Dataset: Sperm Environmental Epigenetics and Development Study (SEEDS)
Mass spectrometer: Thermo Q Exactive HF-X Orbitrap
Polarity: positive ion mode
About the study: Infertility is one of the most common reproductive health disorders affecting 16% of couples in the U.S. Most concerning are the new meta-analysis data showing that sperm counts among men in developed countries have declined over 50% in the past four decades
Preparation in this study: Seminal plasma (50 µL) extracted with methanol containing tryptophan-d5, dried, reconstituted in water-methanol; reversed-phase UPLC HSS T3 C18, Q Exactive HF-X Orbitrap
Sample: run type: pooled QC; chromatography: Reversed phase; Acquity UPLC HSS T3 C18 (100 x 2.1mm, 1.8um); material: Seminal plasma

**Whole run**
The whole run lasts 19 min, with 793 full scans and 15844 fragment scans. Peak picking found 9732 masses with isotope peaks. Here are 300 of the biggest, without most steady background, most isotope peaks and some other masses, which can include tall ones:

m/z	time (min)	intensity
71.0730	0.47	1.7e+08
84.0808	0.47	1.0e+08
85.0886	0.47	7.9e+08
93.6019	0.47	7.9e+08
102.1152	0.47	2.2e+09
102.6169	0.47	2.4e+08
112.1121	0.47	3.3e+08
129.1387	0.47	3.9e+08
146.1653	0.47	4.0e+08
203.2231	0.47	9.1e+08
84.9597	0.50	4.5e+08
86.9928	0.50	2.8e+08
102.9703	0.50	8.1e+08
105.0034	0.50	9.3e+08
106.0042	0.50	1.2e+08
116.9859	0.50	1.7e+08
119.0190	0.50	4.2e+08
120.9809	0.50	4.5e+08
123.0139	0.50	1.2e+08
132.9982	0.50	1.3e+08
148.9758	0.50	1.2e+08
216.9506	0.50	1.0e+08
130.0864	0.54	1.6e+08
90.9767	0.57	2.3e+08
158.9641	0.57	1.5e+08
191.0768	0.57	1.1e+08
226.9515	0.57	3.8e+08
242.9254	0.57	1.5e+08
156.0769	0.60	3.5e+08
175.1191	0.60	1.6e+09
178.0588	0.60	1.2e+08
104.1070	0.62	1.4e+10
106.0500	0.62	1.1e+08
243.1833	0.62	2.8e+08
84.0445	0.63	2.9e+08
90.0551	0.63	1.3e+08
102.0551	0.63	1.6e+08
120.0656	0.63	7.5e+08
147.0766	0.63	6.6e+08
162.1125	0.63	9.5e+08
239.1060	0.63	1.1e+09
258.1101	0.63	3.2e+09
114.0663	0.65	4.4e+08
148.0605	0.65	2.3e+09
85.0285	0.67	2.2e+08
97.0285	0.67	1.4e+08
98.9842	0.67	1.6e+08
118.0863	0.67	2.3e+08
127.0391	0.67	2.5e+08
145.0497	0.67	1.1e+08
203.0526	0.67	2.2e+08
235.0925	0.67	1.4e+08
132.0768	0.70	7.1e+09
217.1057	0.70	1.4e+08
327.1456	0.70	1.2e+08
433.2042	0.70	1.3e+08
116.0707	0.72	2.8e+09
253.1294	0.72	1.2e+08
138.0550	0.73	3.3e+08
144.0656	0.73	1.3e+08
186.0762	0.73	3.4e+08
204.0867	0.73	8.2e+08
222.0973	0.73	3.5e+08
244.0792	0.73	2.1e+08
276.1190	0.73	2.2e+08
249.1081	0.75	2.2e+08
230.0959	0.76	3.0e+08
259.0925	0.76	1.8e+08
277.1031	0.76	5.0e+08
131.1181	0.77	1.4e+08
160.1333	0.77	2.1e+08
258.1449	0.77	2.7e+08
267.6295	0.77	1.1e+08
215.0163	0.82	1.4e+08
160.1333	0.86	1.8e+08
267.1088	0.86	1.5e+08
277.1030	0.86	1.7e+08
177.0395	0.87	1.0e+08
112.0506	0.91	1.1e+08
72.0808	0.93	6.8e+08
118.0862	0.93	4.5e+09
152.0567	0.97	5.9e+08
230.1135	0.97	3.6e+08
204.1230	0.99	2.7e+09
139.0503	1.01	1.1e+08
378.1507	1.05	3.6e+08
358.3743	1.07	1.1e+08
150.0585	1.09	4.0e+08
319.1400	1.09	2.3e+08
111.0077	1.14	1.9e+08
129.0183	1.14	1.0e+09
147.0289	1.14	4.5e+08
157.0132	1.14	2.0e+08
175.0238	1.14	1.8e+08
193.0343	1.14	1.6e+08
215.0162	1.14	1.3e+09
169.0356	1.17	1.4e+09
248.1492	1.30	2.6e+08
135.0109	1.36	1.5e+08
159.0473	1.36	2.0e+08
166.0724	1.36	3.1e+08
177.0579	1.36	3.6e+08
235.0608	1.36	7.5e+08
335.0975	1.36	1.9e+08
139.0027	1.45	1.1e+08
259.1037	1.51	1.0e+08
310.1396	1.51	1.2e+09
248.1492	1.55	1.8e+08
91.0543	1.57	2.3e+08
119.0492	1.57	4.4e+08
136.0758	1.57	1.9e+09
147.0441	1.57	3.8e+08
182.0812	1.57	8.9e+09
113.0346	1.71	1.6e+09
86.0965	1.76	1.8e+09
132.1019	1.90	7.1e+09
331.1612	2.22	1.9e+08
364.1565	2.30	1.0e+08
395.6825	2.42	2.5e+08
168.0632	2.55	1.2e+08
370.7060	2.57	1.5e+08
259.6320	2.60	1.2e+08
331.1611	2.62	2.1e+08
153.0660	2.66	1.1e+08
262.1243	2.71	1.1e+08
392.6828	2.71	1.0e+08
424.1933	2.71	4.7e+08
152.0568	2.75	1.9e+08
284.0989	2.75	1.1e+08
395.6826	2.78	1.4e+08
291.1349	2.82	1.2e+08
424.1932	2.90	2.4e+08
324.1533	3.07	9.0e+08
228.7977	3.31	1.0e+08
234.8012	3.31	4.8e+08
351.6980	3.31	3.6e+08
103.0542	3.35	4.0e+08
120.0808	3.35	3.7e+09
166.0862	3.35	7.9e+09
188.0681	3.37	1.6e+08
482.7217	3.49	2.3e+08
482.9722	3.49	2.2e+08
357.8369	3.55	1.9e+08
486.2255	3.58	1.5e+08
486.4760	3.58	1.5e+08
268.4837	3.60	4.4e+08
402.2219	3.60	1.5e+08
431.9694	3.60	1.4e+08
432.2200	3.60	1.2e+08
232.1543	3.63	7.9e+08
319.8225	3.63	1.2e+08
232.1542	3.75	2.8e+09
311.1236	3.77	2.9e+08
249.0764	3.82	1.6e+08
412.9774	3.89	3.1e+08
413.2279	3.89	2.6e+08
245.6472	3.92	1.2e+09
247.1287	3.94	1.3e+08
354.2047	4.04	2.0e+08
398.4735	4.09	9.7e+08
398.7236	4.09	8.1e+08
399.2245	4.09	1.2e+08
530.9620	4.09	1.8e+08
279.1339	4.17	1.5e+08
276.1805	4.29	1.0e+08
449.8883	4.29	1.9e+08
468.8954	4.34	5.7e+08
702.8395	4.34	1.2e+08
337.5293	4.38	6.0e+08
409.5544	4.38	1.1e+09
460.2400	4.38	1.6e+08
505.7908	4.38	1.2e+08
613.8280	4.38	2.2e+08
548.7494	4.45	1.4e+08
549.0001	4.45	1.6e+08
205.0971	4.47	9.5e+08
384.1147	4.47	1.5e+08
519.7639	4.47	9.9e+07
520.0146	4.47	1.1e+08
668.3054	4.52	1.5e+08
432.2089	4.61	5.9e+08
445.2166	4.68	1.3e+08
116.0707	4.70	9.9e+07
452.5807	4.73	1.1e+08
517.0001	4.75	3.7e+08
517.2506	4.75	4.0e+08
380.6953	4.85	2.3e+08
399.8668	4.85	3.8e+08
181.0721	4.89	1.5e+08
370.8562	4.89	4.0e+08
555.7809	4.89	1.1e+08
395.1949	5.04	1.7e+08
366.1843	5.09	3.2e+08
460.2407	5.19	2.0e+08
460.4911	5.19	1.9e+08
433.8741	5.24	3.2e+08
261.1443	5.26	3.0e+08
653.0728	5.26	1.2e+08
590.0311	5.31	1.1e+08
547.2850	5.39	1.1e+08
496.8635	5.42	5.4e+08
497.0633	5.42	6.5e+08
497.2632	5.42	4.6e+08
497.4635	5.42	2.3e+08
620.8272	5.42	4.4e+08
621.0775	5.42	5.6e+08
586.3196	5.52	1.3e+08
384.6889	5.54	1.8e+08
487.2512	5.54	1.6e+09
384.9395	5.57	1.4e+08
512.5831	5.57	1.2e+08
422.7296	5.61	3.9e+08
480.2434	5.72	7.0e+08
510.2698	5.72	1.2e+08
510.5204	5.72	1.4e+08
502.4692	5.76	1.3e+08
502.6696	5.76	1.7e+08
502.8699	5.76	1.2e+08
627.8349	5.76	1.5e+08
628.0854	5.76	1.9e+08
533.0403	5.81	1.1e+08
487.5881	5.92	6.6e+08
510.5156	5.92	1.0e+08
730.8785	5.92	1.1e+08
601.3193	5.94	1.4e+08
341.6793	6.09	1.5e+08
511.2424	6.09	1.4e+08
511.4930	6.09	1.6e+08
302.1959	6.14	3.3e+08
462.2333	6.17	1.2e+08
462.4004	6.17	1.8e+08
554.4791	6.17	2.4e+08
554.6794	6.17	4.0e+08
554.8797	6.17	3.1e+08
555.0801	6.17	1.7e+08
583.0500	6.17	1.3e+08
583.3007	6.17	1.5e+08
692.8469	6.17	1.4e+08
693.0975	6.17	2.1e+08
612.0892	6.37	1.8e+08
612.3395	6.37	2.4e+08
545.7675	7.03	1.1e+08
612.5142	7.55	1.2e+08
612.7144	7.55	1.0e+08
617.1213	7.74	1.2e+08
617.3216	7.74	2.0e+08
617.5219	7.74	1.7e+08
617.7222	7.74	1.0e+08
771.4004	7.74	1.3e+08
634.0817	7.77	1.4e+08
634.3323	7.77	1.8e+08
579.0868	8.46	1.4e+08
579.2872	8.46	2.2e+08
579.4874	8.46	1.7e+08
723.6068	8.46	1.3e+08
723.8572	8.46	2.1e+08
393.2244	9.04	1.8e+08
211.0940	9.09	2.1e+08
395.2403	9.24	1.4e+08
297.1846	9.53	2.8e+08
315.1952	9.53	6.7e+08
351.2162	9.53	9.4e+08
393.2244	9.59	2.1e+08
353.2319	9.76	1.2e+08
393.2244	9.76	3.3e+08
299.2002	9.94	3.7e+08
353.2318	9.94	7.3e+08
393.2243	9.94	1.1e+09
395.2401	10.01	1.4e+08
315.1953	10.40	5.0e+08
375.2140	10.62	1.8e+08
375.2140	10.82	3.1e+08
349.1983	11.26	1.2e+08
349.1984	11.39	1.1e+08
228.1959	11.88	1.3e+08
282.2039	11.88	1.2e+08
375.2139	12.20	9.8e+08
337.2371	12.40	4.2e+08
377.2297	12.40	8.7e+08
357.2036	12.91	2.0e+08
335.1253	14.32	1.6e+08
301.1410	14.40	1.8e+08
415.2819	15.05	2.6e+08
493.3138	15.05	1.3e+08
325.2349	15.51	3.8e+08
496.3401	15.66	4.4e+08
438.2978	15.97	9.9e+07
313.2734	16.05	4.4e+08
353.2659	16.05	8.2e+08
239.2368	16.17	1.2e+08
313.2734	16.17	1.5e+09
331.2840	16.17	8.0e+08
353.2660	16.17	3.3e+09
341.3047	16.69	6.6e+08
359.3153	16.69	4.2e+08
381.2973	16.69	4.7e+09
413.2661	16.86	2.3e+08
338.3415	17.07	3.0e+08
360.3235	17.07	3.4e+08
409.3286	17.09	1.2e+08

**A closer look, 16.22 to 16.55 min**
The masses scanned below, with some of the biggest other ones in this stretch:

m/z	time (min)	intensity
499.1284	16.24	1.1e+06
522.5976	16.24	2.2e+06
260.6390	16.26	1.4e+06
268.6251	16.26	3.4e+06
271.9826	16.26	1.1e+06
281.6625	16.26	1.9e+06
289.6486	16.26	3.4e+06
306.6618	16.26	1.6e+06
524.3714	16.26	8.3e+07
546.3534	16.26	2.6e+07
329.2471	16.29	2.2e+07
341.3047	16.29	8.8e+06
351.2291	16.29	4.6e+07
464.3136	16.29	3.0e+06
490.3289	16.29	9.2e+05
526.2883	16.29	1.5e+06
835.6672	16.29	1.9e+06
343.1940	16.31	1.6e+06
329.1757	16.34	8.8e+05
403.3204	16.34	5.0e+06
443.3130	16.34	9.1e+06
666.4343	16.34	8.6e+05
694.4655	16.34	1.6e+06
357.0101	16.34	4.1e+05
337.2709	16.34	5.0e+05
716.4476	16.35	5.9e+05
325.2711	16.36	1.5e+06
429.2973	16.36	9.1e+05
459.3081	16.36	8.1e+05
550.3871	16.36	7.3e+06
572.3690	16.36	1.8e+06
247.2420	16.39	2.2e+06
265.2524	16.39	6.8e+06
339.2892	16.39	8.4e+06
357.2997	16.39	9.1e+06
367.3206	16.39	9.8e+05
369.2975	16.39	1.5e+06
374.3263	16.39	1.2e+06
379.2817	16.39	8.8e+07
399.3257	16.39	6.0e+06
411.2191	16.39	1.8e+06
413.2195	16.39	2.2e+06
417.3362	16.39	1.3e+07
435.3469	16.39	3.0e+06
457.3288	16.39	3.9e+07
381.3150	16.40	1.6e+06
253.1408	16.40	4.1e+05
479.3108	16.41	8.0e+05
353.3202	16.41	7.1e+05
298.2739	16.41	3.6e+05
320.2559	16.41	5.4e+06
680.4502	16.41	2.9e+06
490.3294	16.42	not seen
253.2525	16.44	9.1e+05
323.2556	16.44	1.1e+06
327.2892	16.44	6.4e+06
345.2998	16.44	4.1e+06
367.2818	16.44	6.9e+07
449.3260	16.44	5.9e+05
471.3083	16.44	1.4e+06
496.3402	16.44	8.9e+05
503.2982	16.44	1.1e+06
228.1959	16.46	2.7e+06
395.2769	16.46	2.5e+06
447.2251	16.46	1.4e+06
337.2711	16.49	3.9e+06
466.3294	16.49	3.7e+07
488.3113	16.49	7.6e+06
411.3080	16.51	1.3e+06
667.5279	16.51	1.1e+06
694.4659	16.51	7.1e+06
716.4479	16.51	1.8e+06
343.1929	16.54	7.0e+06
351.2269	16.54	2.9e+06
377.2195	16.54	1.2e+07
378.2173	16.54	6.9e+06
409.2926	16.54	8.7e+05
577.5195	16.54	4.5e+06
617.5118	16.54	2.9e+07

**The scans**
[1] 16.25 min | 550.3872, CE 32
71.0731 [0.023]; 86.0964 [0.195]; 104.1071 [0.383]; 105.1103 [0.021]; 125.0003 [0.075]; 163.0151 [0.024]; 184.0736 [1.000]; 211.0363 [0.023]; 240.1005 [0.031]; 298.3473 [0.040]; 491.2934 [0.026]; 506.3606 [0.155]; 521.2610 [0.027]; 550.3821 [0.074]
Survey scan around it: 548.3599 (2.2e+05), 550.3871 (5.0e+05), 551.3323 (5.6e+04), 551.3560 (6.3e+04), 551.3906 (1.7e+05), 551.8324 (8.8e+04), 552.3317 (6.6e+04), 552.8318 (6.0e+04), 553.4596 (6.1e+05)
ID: lysophosphatidylcholine; LPC 20:1; C28H56NO7P; [M+H]+.
Peaks: 86.0964 = C5H12N+; 104.1071 = C5H14NO+; 125.0003 = C2H6O4P+; 184.0736 = C5H15NO4P+; 506.3606 = C26H53NO6P+ loss of C2H4O; 550.3821 = C28H57NO7P+ (precursor)

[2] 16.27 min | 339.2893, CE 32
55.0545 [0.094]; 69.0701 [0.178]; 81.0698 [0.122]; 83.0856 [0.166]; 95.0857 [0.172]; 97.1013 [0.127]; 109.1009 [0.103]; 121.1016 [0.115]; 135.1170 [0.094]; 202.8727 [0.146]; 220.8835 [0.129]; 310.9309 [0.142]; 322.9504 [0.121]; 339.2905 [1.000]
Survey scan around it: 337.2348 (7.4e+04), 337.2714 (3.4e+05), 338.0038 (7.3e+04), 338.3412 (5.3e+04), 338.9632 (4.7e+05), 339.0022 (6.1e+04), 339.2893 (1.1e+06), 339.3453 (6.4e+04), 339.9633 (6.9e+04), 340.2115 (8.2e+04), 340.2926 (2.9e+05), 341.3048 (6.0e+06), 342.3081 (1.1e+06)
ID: Composition C21H39O3+; not identified further. Estimated probability 1.00. Class: Glycerolipids.
Peaks: 55.0545 = C4H7+; 69.0701 = C5H9+; 81.0698 = C6H9+; 83.0856 = C6H11+; 95.0857 = C7H11+; 97.1013 = C7H13+; 109.1009 = C8H13+; 121.1016 = C9H13+; 135.1170 = C10H15+; 339.2905 = C21H39O3+ (precursor)

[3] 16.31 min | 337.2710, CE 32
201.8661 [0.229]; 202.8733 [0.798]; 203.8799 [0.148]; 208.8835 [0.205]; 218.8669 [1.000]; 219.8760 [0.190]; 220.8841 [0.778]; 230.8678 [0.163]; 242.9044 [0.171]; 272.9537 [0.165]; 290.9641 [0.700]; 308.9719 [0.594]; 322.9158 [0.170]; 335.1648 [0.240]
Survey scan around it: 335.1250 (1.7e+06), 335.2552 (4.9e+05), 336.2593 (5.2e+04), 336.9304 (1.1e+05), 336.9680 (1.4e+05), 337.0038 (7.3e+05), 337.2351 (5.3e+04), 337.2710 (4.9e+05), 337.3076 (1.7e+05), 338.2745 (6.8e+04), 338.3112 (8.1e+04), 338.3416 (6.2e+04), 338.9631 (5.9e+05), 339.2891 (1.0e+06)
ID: Unassigned. The spectrum may be mixed.

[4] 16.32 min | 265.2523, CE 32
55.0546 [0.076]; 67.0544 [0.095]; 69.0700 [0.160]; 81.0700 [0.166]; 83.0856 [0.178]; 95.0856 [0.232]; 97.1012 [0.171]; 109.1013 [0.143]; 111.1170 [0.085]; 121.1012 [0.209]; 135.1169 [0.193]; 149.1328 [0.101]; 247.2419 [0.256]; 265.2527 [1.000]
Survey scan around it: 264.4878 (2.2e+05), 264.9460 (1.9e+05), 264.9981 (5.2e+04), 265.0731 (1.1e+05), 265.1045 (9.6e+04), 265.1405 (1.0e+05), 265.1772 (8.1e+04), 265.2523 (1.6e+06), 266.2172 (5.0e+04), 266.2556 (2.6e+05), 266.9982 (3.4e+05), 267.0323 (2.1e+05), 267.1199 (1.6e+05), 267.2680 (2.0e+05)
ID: Composition C18H33O+; not identified further. Estimated probability 1.00. Class: Fatty Acyls.
Peaks: 55.0546 = C4H7+; 67.0544 = C5H7+; 69.0700 = C5H9+; 81.0700 = C6H9+; 83.0856 = C6H11+; 95.0856 = C7H11+; 97.1012 = C7H13+; 109.1013 = C8H13+; 111.1170 = C8H15+; 121.1012 = C9H13+; 135.1169 = C10H15+; 149.1328 = C11H17+; 247.2419 = C18H31+ loss of H2O; 265.2527 = C18H33O+ (precursor)

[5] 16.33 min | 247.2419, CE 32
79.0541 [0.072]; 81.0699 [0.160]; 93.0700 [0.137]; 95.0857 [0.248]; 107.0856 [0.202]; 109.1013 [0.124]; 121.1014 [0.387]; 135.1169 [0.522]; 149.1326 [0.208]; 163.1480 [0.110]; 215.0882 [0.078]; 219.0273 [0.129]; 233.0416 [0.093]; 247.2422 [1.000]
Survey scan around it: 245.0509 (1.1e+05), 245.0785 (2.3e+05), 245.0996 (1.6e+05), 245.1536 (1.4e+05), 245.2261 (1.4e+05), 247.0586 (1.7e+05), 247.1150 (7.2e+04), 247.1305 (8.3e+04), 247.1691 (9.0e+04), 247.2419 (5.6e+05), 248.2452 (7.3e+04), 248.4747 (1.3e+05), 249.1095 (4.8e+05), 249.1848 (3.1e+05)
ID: Elutes with scan 4, whose fragments include this mass, so it may be a piece formed before the scan. Going by this scan only: Composition C18H31+; not identified further. Estimated probability 1.00.
Peaks: 79.0541 = C6H7+; 81.0699 = C6H9+; 93.0700 = C7H9+; 95.0857 = C7H11+; 107.0856 = C8H11+; 109.1013 = C8H13+; 121.1014 = C9H13+; 135.1169 = C10H15+; 149.1326 = C11H17+ loss of C7H14; 163.1480 = C12H19+ loss of C6H12; 247.2422 = C18H31+ (precursor)

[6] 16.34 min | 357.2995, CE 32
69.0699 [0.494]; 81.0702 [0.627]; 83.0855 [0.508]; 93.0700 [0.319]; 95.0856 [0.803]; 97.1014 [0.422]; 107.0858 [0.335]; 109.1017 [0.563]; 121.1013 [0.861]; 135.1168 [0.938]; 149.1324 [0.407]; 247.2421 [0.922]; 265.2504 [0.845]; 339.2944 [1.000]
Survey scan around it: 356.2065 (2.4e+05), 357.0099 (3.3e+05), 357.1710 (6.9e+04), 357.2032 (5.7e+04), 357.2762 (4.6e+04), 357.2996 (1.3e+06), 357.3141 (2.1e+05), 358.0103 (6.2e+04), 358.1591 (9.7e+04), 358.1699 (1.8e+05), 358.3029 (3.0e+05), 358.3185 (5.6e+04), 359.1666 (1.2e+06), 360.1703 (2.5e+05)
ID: C21H40O4, seen as [M+H]+: MG 18:1. (monoacylglycerol).
Peaks: 69.0699 = C5H9+; 81.0702 = C6H9+; 83.0855 = C6H11+; 93.0700 = C7H9+; 95.0856 = C7H11+; 97.1014 = C7H13+; 107.0858 = C8H11+; 109.1017 = C8H13+; 121.1013 = C9H13+; 135.1168 = C10H15+; 149.1324 = C11H17+; 247.2421 = C18H31+

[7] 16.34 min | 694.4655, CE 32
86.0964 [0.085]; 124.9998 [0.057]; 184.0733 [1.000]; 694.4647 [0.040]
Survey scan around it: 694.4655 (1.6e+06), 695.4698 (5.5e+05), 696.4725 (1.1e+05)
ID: [M]+ of PC 27:1;O2, C35H69NO10P. Estimated probability 0.93.
Peaks: 86.0964 = C5H12N+; 124.9998 = C2H6O4P+; 184.0733 = C5H15NO4P+; 694.4647 = C35H69NO10P+ (precursor)

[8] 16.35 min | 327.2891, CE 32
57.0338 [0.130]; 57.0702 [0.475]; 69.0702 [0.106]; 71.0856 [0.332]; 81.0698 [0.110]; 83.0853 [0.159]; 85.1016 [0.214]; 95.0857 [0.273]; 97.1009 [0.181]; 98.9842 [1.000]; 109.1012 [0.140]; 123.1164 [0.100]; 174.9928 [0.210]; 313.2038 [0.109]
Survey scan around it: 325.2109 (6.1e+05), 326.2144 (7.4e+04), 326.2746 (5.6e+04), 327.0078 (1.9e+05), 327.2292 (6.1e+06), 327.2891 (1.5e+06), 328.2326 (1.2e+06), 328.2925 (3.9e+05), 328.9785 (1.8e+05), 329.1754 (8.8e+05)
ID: Composition C20H39O3+; not identified further. Estimated probability 1.00. Class: Glycerolipids. The spectrum may be mixed.
Peaks: 57.0338 = C3H5O+; 57.0702 = C4H9+; 69.0702 = C5H9+; 71.0856 = C5H11+; 81.0698 = C6H9+; 83.0853 = C6H11+; 85.1016 = C6H13+; 95.0857 = C7H11+; 97.1009 = C7H13+; 109.1012 = C8H13+; 123.1164 = C9H15+

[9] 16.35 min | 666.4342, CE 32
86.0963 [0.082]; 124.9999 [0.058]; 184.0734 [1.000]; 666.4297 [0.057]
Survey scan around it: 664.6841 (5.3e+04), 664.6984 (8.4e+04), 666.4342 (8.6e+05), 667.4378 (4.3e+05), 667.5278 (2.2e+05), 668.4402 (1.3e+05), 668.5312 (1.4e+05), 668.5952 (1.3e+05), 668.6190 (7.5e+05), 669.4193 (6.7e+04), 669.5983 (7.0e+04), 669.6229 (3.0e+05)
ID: Tentatively the lipid PC 25:1;O2 (C33H64NO10P, [M+H]+). Estimated probability 0.70.
Peaks: 86.0963 = C5H12N+; 124.9999 = C2H6O4P+; 184.0734 = C5H15NO4P+; 666.4297 = C33H65NO10P+ (precursor)

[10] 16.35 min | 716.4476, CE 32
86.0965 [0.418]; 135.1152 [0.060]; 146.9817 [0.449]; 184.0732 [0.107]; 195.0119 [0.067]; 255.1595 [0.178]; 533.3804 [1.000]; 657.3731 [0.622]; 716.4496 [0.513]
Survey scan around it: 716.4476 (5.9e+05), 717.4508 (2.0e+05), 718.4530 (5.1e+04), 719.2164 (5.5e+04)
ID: Likely formula C35H68NO10P ([M+Na]+, ion C35H68NNaO10P+). Estimated probability 0.97. Class: Glycerophospholipids.
Peaks: 86.0965 = C5H12N+; 146.9817 = C2H5NaO4P+; 255.1595 = C14H23O4+; 533.3804 = C30H54NaO6+; 657.3731 = C32H59NaO10P+ loss of C3H9N; 716.4496 = C35H68NNaO10P+ (precursor)

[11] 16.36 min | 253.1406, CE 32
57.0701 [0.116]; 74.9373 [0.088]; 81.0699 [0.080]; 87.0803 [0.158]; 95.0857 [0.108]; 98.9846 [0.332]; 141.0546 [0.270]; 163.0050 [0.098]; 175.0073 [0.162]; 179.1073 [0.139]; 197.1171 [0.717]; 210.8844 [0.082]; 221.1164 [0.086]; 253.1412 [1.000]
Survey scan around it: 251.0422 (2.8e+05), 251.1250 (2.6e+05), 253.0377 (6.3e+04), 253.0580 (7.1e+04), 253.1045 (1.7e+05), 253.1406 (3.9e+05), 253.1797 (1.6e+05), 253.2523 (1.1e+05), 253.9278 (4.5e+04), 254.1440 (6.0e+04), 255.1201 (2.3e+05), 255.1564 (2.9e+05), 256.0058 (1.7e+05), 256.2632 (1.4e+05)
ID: Ion formula probably C12H22NaO4+. Estimated probability 0.64. The spectrum may be mixed.
Peaks: 57.0701 = C4H9+; 81.0699 = C6H9+; 87.0803 = C5H11O+; 95.0857 = C7H11+; 141.0546 = C7H9O3+; 179.1073 = C11H15O2+; 197.1171 = C11H17O3+; 253.1412 = C12H22NaO4+ (precursor)
Structure candidates for C12H22O4 [M+Na]+, most likely first: Dodecanedioic acid, O=C(O)CCCCCCCCCCC(=O)O: 40%; not listed: 60%

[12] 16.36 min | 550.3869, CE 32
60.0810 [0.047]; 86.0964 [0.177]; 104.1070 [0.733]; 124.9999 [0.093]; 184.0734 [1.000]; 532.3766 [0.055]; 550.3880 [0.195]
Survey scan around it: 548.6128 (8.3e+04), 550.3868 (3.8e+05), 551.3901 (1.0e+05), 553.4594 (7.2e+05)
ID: Fragments are those of a lysophosphatidylcholine. Mass fits LPC 20:1, C28H56NO7P, as [M+H]+.
Peaks: 60.0810 = C3H10N+; 86.0964 = C5H12N+; 104.1070 = C5H14NO+; 124.9999 = C2H6O4P+; 184.0734 = C5H15NO4P+; 532.3766 = C28H55NO6P+ loss of H2O; 550.3880 = C28H57NO7P+ (precursor)

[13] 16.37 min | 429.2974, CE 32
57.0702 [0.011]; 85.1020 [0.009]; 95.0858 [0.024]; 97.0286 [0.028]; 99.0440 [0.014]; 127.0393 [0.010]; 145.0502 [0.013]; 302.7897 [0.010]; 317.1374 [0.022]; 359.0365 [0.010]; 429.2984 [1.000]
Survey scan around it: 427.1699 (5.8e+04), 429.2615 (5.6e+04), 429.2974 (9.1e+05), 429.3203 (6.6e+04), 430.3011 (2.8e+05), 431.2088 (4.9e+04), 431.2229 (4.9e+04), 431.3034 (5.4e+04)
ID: Tentatively the lipid MG 22:4 (C25H42O4, [M+Na]+). Another ion of the same compound would help confirm this. Estimated probability 0.75.
Peaks: 57.0702 = C4H9+; 85.1020 = C6H13+; 95.0858 = C7H11+; 97.0286 = C5H5O2+; 99.0440 = C5H7O2+; 127.0393 = C6H7O3+; 145.0502 = C6H9O4+; 429.2984 = C25H42NaO4+ (precursor)

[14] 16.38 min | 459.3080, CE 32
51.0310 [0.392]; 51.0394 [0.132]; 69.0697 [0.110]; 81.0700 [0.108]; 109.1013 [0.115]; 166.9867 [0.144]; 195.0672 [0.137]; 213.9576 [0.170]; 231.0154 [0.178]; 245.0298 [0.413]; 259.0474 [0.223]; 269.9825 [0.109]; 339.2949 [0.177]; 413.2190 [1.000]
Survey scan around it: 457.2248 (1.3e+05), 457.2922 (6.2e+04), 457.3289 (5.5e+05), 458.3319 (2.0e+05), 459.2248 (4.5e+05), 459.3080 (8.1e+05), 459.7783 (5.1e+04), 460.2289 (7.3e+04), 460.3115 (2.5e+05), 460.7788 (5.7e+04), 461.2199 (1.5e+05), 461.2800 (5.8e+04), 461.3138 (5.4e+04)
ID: Small ions: 109.1013 C8H13+, 81.0700 C6H9+, 69.0697 C5H9+.

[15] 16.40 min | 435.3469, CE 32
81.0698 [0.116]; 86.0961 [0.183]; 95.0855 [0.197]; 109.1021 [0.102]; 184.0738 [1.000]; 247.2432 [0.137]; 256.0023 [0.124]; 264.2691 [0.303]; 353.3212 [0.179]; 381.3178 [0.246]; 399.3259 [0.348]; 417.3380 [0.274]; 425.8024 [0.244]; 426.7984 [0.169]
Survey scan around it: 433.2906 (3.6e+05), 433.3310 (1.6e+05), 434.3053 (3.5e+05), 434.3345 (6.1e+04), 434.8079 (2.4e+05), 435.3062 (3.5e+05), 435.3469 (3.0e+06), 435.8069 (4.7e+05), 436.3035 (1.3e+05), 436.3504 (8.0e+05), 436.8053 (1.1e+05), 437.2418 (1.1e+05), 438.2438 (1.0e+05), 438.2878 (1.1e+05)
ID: Losses from the precursor: 2 H2O to 399.3259. Small ions: 95.0855 C7H11+, 86.0961 C5H12N+, 81.0698 C6H9+.

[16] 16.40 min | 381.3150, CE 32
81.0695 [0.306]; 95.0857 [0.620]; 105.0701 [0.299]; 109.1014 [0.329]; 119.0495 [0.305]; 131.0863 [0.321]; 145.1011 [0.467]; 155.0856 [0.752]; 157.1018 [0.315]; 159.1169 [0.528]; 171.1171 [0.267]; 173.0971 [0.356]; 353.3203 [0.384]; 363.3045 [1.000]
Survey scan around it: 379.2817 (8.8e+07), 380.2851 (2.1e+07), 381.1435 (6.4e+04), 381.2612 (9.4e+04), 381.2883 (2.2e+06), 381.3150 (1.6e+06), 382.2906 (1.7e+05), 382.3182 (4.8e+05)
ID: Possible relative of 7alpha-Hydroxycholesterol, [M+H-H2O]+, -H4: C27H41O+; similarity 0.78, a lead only. Formula candidates: C27H41O+, score 0.97. Under C27H41O+: peaks explained: 363.3045 C27H39+, 353.3203 C26H41+, 173.0971 C12H13O+, 171.1171 C13H15+, 159.1169 C12H15+, 157.1018 C12H13+, 155.0856 C12H11+, 145.1011 C11H13+, 131.0863 C10H11+, 119.0495 C8H7O+, 109.1014 C8H13+, 105.0701 C8H9+, 95.0857 C7H11+, 81.0695 C6H9+. Losses from the precursor: H2O to 363.3045, CO to 353.3203. The spectrum may be mixed.

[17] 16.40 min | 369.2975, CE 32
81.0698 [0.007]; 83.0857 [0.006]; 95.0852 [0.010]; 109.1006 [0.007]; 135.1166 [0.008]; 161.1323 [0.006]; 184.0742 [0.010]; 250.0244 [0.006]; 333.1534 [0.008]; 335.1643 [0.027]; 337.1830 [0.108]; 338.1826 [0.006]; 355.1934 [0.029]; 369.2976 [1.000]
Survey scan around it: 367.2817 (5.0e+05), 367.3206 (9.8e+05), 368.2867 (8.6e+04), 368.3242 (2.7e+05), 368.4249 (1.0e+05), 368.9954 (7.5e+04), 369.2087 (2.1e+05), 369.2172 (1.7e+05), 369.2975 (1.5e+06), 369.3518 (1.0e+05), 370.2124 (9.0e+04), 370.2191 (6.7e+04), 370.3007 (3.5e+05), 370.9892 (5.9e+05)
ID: Small ions: 161.1323 C12H17+, 135.1166 C10H15+, 95.0852 C7H11+, 83.0857 C6H11+, 81.0698 C6H9+.

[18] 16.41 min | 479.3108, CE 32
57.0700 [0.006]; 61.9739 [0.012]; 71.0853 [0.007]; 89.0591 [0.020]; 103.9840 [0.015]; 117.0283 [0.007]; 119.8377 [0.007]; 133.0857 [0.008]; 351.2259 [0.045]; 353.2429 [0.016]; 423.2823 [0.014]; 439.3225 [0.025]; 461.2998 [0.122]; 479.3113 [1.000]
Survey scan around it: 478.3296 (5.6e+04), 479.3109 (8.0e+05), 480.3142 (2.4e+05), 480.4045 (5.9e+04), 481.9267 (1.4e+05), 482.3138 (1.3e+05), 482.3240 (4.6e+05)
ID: Losses from the precursor: H2O to 461.2998. Small ions: 133.0857 C6H13O3+, 71.0853 C5H11+.

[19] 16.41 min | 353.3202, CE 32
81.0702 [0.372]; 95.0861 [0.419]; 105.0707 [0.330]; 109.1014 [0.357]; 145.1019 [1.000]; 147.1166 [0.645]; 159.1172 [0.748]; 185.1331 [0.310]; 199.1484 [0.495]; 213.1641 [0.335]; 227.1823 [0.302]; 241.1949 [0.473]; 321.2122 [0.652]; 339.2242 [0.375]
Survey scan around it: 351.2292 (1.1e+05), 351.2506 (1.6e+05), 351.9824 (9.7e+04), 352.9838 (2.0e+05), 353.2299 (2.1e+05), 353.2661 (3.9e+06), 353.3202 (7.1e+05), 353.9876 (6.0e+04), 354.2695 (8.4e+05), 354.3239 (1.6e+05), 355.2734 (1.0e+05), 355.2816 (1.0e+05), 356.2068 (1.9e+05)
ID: Small ions: 159.1172 C12H15+, 147.1166 C11H15+, 145.1019 C11H13+, 109.1014 C8H13+, 95.0861 C7H11+, 81.0702 C6H9+. The spectrum may be mixed.

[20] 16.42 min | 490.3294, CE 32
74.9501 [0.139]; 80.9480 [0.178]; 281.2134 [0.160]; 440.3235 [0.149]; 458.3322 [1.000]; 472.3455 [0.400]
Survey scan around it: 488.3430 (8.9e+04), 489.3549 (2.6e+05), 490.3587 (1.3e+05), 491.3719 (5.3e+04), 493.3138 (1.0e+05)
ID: Ion formula probably C25H49NO6P+. This scan alone may not settle the call. Much of the strong signal is not assigned to this ion.

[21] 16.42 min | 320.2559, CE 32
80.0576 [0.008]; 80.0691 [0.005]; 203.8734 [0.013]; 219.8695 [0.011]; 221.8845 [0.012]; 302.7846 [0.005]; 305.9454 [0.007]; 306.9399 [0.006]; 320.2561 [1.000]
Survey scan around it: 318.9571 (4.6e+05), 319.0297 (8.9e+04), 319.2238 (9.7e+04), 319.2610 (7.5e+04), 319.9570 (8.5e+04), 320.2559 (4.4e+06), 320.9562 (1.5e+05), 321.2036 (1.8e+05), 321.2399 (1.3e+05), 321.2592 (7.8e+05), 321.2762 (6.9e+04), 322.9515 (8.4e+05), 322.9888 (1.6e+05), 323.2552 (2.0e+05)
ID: Composition C18H35NNaO2+; not identified further. Another ion of the same compound would help confirm this.

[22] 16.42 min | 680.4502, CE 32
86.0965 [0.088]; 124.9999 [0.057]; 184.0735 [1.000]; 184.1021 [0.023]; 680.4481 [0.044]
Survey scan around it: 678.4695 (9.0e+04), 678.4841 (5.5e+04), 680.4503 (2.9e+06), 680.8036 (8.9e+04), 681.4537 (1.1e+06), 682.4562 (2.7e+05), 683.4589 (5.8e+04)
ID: Composition C34H67NO10P+; not identified further. Estimated probability 0.99. Class: Glycerophospholipids.
Peaks: 86.0965 = C5H12N+; 124.9999 = C2H6O4P+; 184.0735 = C5H15NO4P+; 680.4481 = C34H67NO10P+ (precursor)

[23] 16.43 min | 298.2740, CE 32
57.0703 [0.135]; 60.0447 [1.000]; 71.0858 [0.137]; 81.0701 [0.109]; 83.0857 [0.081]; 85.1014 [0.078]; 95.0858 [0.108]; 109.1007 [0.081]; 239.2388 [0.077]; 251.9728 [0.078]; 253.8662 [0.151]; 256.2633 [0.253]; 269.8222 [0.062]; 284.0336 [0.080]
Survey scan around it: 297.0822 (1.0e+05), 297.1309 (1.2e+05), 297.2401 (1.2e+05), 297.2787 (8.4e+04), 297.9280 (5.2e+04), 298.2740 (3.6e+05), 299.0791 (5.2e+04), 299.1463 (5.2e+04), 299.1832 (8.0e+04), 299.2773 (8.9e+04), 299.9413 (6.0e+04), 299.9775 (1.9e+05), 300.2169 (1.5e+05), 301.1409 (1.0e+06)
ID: Likely formula C18H35NO2 ([M+H]+, ion C18H36NO2+). Estimated probability 0.73.
Peaks: 57.0703 = C4H9+; 60.0447 = C2H6NO+; 71.0858 = C5H11+; 81.0701 = C6H9+; 83.0857 = C6H11+; 85.1014 = C6H13+; 95.0858 = C7H11+; 109.1007 = C8H13+; 256.2633 = C16H34NO+ loss of C2H2O
Structure candidates for C18H35NO2 [M+H]+, most likely first: N-acetylhexadecanamide, CCCCCCCCCCCCCCCC(=O)NC(C)=O: 10%; not listed: 90%

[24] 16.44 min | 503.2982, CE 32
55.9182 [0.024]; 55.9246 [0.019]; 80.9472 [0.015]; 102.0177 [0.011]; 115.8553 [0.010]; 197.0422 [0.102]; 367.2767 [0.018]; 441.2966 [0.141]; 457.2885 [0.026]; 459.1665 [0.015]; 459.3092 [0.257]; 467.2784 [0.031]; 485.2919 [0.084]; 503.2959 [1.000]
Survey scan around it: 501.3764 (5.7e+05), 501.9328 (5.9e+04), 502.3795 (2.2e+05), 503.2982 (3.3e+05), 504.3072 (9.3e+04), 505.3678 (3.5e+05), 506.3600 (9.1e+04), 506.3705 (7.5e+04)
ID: Losses from the precursor: 2 H2O to 467.2784, CO2 to 459.3092.

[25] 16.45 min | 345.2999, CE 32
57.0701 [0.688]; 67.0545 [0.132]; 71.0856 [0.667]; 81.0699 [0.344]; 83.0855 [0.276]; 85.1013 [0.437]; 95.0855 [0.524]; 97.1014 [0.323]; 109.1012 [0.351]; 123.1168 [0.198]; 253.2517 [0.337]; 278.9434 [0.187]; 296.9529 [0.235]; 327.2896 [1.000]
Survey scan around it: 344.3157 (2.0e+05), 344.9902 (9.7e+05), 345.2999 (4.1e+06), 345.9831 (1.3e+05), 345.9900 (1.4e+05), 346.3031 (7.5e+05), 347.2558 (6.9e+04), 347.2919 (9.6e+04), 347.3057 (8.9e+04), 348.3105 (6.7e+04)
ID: Probably MG 17:0, C20H40O4, as [M+H]+. Estimated probability 0.77.
Peaks: 57.0701 = C4H9+; 67.0545 = C5H7+; 71.0856 = C5H11+; 81.0699 = C6H9+; 83.0855 = C6H11+; 85.1013 = C6H13+; 95.0855 = C7H11+; 97.1014 = C7H13+; 109.1012 = C8H13+; 123.1168 = C9H15+; 327.2896 = C20H39O3+ loss of H2O

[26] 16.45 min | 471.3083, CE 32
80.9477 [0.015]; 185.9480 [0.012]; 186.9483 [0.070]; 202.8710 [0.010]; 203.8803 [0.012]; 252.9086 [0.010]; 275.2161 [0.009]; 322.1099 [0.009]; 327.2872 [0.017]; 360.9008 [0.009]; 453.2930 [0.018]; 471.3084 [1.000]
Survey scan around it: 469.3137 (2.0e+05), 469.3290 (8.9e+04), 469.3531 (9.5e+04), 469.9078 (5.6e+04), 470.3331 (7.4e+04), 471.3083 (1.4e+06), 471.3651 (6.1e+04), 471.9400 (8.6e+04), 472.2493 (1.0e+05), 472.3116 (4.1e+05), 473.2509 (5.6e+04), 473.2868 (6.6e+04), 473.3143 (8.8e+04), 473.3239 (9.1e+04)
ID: Ion formula probably C27H44NaO5+. Another ion of the same compound would help confirm this.

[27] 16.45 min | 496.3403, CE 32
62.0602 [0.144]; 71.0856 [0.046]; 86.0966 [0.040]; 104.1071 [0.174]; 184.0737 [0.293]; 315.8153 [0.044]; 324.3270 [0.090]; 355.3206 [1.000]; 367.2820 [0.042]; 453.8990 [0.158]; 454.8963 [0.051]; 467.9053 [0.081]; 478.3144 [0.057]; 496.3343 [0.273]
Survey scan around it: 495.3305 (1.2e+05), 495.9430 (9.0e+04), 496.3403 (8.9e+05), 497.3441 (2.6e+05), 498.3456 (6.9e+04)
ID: Composition C24H51NO7P+; not identified further. Estimated probability 1.00. Class: Glycerophospholipids.
Peaks: 62.0602 = C2H8NO+; 71.0856 = C5H11+; 86.0966 = C5H12N+; 104.1071 = C5H14NO+; 184.0737 = C5H15NO4P+; 324.3270 = C21H42NO+; 355.3206 = C22H43O3+; 496.3343 = C24H51NO7P+ (precursor)

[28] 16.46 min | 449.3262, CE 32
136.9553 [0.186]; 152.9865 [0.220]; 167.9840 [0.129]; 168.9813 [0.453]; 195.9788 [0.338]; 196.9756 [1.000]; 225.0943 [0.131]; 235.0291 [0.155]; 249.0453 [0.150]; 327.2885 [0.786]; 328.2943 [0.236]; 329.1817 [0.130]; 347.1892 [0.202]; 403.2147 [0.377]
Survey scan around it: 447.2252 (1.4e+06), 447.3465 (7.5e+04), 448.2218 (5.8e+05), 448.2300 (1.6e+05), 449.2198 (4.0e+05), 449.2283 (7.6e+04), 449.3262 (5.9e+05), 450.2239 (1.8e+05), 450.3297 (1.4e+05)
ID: Ion formula probably C27H45O5+. Much of the strong signal is not assigned to this ion.

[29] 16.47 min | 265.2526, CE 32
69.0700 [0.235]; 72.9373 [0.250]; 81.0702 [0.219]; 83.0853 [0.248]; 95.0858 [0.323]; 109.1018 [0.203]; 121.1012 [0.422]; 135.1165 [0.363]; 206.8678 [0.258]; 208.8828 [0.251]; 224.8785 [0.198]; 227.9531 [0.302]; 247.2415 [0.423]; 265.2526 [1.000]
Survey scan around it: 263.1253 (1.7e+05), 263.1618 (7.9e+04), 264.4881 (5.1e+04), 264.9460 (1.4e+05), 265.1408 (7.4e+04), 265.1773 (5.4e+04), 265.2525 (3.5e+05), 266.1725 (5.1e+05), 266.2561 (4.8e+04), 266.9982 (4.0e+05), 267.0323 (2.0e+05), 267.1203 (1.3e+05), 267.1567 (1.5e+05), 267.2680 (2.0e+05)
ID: Composition C18H33O+; not identified further. Possibly formed in the source. Estimated probability 1.00.
Peaks: 69.0700 = C5H9+; 81.0702 = C6H9+; 83.0853 = C6H11+; 95.0858 = C7H11+; 109.1018 = C8H13+; 121.1012 = C9H13+; 135.1165 = C10H15+; 247.2415 = C18H31+ loss of H2O; 265.2526 = C18H33O+ (precursor)

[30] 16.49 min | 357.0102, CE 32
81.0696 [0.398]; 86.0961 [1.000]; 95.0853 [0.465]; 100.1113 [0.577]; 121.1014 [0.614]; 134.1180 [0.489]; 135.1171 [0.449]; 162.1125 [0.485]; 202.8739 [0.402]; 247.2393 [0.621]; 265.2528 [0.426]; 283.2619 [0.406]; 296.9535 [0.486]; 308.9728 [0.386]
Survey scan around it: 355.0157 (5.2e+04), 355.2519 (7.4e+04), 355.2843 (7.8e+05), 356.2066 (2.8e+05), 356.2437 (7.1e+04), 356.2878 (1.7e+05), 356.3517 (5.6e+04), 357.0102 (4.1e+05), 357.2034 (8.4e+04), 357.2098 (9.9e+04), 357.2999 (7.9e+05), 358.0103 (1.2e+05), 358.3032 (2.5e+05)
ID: Reads as inorganic or metal-containing ion. This scan alone may not settle the call. Estimated probability 0.78. The spectrum may be mixed.

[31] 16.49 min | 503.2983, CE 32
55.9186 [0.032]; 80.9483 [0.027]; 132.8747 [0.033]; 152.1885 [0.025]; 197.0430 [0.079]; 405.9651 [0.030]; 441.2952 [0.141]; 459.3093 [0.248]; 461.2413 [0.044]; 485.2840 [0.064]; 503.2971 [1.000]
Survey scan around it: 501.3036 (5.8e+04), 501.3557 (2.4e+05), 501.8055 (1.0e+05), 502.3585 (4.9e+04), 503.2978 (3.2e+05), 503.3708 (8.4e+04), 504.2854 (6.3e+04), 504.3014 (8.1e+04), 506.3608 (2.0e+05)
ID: Formula candidates: C23H44N4O6P+, score 0.38. Losses from the precursor: CO2 to 459.3093.

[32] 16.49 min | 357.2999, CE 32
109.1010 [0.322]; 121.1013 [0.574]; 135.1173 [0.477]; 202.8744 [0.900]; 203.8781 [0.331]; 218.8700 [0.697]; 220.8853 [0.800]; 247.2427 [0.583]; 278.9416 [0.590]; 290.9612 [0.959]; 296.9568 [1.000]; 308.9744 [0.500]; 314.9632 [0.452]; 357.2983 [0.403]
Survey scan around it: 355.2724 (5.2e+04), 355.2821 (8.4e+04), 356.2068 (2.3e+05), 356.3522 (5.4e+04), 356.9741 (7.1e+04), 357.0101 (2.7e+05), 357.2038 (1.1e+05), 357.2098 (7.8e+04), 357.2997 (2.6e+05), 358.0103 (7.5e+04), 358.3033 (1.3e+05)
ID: Small ions: 135.1173 C10H15+, 121.1013 C9H13+, 109.1010 C8H13+. The spectrum may be mixed.

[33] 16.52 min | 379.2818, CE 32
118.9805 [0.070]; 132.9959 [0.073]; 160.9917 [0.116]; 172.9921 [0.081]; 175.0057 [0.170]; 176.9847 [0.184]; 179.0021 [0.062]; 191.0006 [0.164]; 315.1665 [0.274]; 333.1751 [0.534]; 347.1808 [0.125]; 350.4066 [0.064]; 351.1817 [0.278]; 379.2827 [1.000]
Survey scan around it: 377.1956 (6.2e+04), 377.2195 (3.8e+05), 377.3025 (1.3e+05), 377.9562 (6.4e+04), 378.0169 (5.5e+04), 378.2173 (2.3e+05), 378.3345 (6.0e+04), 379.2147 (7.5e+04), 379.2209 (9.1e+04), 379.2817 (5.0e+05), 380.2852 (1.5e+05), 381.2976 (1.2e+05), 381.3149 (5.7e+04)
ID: Elutes with scan 6, and the two masses fit one molecule, C21H40O4, as [M+H]+ there and [M+Na]+ here. So this ion is probably C21H40NaO4+.

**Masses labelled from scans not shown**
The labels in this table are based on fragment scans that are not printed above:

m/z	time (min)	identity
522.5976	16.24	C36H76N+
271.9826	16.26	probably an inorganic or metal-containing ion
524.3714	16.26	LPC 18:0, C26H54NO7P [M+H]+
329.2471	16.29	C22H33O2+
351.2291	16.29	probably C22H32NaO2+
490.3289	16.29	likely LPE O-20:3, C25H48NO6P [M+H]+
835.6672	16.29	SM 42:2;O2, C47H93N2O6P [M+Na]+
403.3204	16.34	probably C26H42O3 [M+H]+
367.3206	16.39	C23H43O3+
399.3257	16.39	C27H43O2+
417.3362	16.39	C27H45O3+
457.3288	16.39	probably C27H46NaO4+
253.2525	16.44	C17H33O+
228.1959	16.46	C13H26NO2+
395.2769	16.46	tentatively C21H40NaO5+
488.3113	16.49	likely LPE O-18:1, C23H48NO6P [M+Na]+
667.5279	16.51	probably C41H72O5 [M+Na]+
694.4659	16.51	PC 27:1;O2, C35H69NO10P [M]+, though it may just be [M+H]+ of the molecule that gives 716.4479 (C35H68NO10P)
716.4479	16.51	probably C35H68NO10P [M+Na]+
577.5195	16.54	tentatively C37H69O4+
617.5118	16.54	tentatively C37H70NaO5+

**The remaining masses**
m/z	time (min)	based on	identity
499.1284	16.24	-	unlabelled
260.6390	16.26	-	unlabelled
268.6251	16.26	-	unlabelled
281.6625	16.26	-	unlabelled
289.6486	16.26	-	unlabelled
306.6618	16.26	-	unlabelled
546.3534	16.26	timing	probably [M+Na]+ of the molecule that gives 524.3714 (LPC 18:0)
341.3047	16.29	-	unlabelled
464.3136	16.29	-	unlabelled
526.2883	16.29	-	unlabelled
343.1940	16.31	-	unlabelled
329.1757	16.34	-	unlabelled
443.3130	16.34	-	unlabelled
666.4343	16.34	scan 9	tentatively PC 25:1;O2, C33H64NO10P [M+H]+
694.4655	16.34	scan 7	PC 27:1;O2, C35H69NO10P [M]+
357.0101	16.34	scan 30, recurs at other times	probably an inorganic or metal-containing ion (perhaps background, or a peak's tail)
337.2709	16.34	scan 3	unlabelled
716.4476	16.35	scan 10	probably C35H68NO10P [M+Na]+
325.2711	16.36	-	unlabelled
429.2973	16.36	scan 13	tentatively MG 22:4, C25H42O4 [M+Na]+
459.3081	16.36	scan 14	unlabelled
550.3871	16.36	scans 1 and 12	LPC 20:1, C28H56NO7P [M+H]+
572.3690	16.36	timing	probably [M+Na]+ of the molecule that gives 550.3871 (LPC 20:1)
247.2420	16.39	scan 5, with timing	C18H31+, probably an in-source fragment of the molecule that gives 265.2524 (C18H33O+)
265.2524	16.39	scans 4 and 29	C18H33O+
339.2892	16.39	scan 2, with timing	probably [M+H-H2O]+ of the molecule that gives 357.2997 (putatively MG 18:1)
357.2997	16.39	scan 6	putatively MG 18:1, C21H40O4 [M+H]+
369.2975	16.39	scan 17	unlabelled
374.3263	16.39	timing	probably [M+NH4]+ of the molecule that gives 357.2997 (putatively MG 18:1)
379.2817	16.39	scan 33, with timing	probably [M+Na]+ of the molecule that gives 357.2997 (putatively MG 18:1)
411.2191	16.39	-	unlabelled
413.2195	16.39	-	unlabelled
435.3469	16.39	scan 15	unlabelled
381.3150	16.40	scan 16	unlabelled
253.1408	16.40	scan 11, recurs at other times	tentatively C12H22NaO4+ (the spectrum may be mixed) (perhaps background, or a peak's tail)
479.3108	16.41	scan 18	unlabelled
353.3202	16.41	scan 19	unlabelled
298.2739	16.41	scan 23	probably C18H35NO2 [M+H]+
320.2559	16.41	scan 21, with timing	probably [M+Na]+ of the molecule that gives 298.2739 (C18H35NO2)
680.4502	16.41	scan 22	C34H67NO10P+
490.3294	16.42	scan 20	tentatively C25H49NO6P+ (the spectrum may be mixed) (not in the survey scan, so doubtful)
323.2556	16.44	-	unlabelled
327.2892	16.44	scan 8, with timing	probably [M+H-H2O]+ of the molecule that gives 345.2998 (likely MG 17:0)
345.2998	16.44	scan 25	likely MG 17:0, C20H40O4 [M+H]+
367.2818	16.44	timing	probably [M+Na]+ of the molecule that gives 345.2998 (likely MG 17:0)
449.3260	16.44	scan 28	tentatively C27H45O5+ (the spectrum may be mixed)
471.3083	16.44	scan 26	tentatively C27H44NaO5+
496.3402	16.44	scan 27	C24H51NO7P+
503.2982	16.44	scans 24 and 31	unlabelled
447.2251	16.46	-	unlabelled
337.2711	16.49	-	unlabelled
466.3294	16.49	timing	probably [M+H]+ of the molecule that gives 488.3113 (likely LPE O-18:1)
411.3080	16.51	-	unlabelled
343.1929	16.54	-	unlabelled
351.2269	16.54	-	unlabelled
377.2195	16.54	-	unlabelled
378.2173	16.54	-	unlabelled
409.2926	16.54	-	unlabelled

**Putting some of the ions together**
- At 16.26 min, 2 masses probably come from one molecule, LPC 18:0 (C26H54NO7P): 524.3714 [M+H]+ and 546.3534 [M+Na]+.
- At 16.36 min, 2 masses probably come from one molecule, LPC 20:1 (C28H56NO7P): 550.3871 [M+H]+ and 572.3690 [M+Na]+.
- At 16.39 min, 4 masses probably come from one molecule, putatively MG 18:1 (C21H40O4): 357.2997 [M+H]+, 379.2817 [M+Na]+, 374.3263 [M+NH4]+ and 339.2892 [M+H-H2O]+.
- At 16.41 min, 2 masses probably come from one molecule, C18H35NO2: 298.2739 [M+H]+ and 320.2559 [M+Na]+.
- At 16.44 min, 3 masses probably come from one molecule, likely MG 17:0 (C20H40O4): 345.2998 [M+H]+, 367.2818 [M+Na]+ and 327.2892 [M+H-H2O]+.
- At 16.49 min, 2 masses probably come from one molecule, likely LPE O-18:1 (C23H48NO6P): 488.3113 [M+Na]+ and 466.3294 [M+H]+.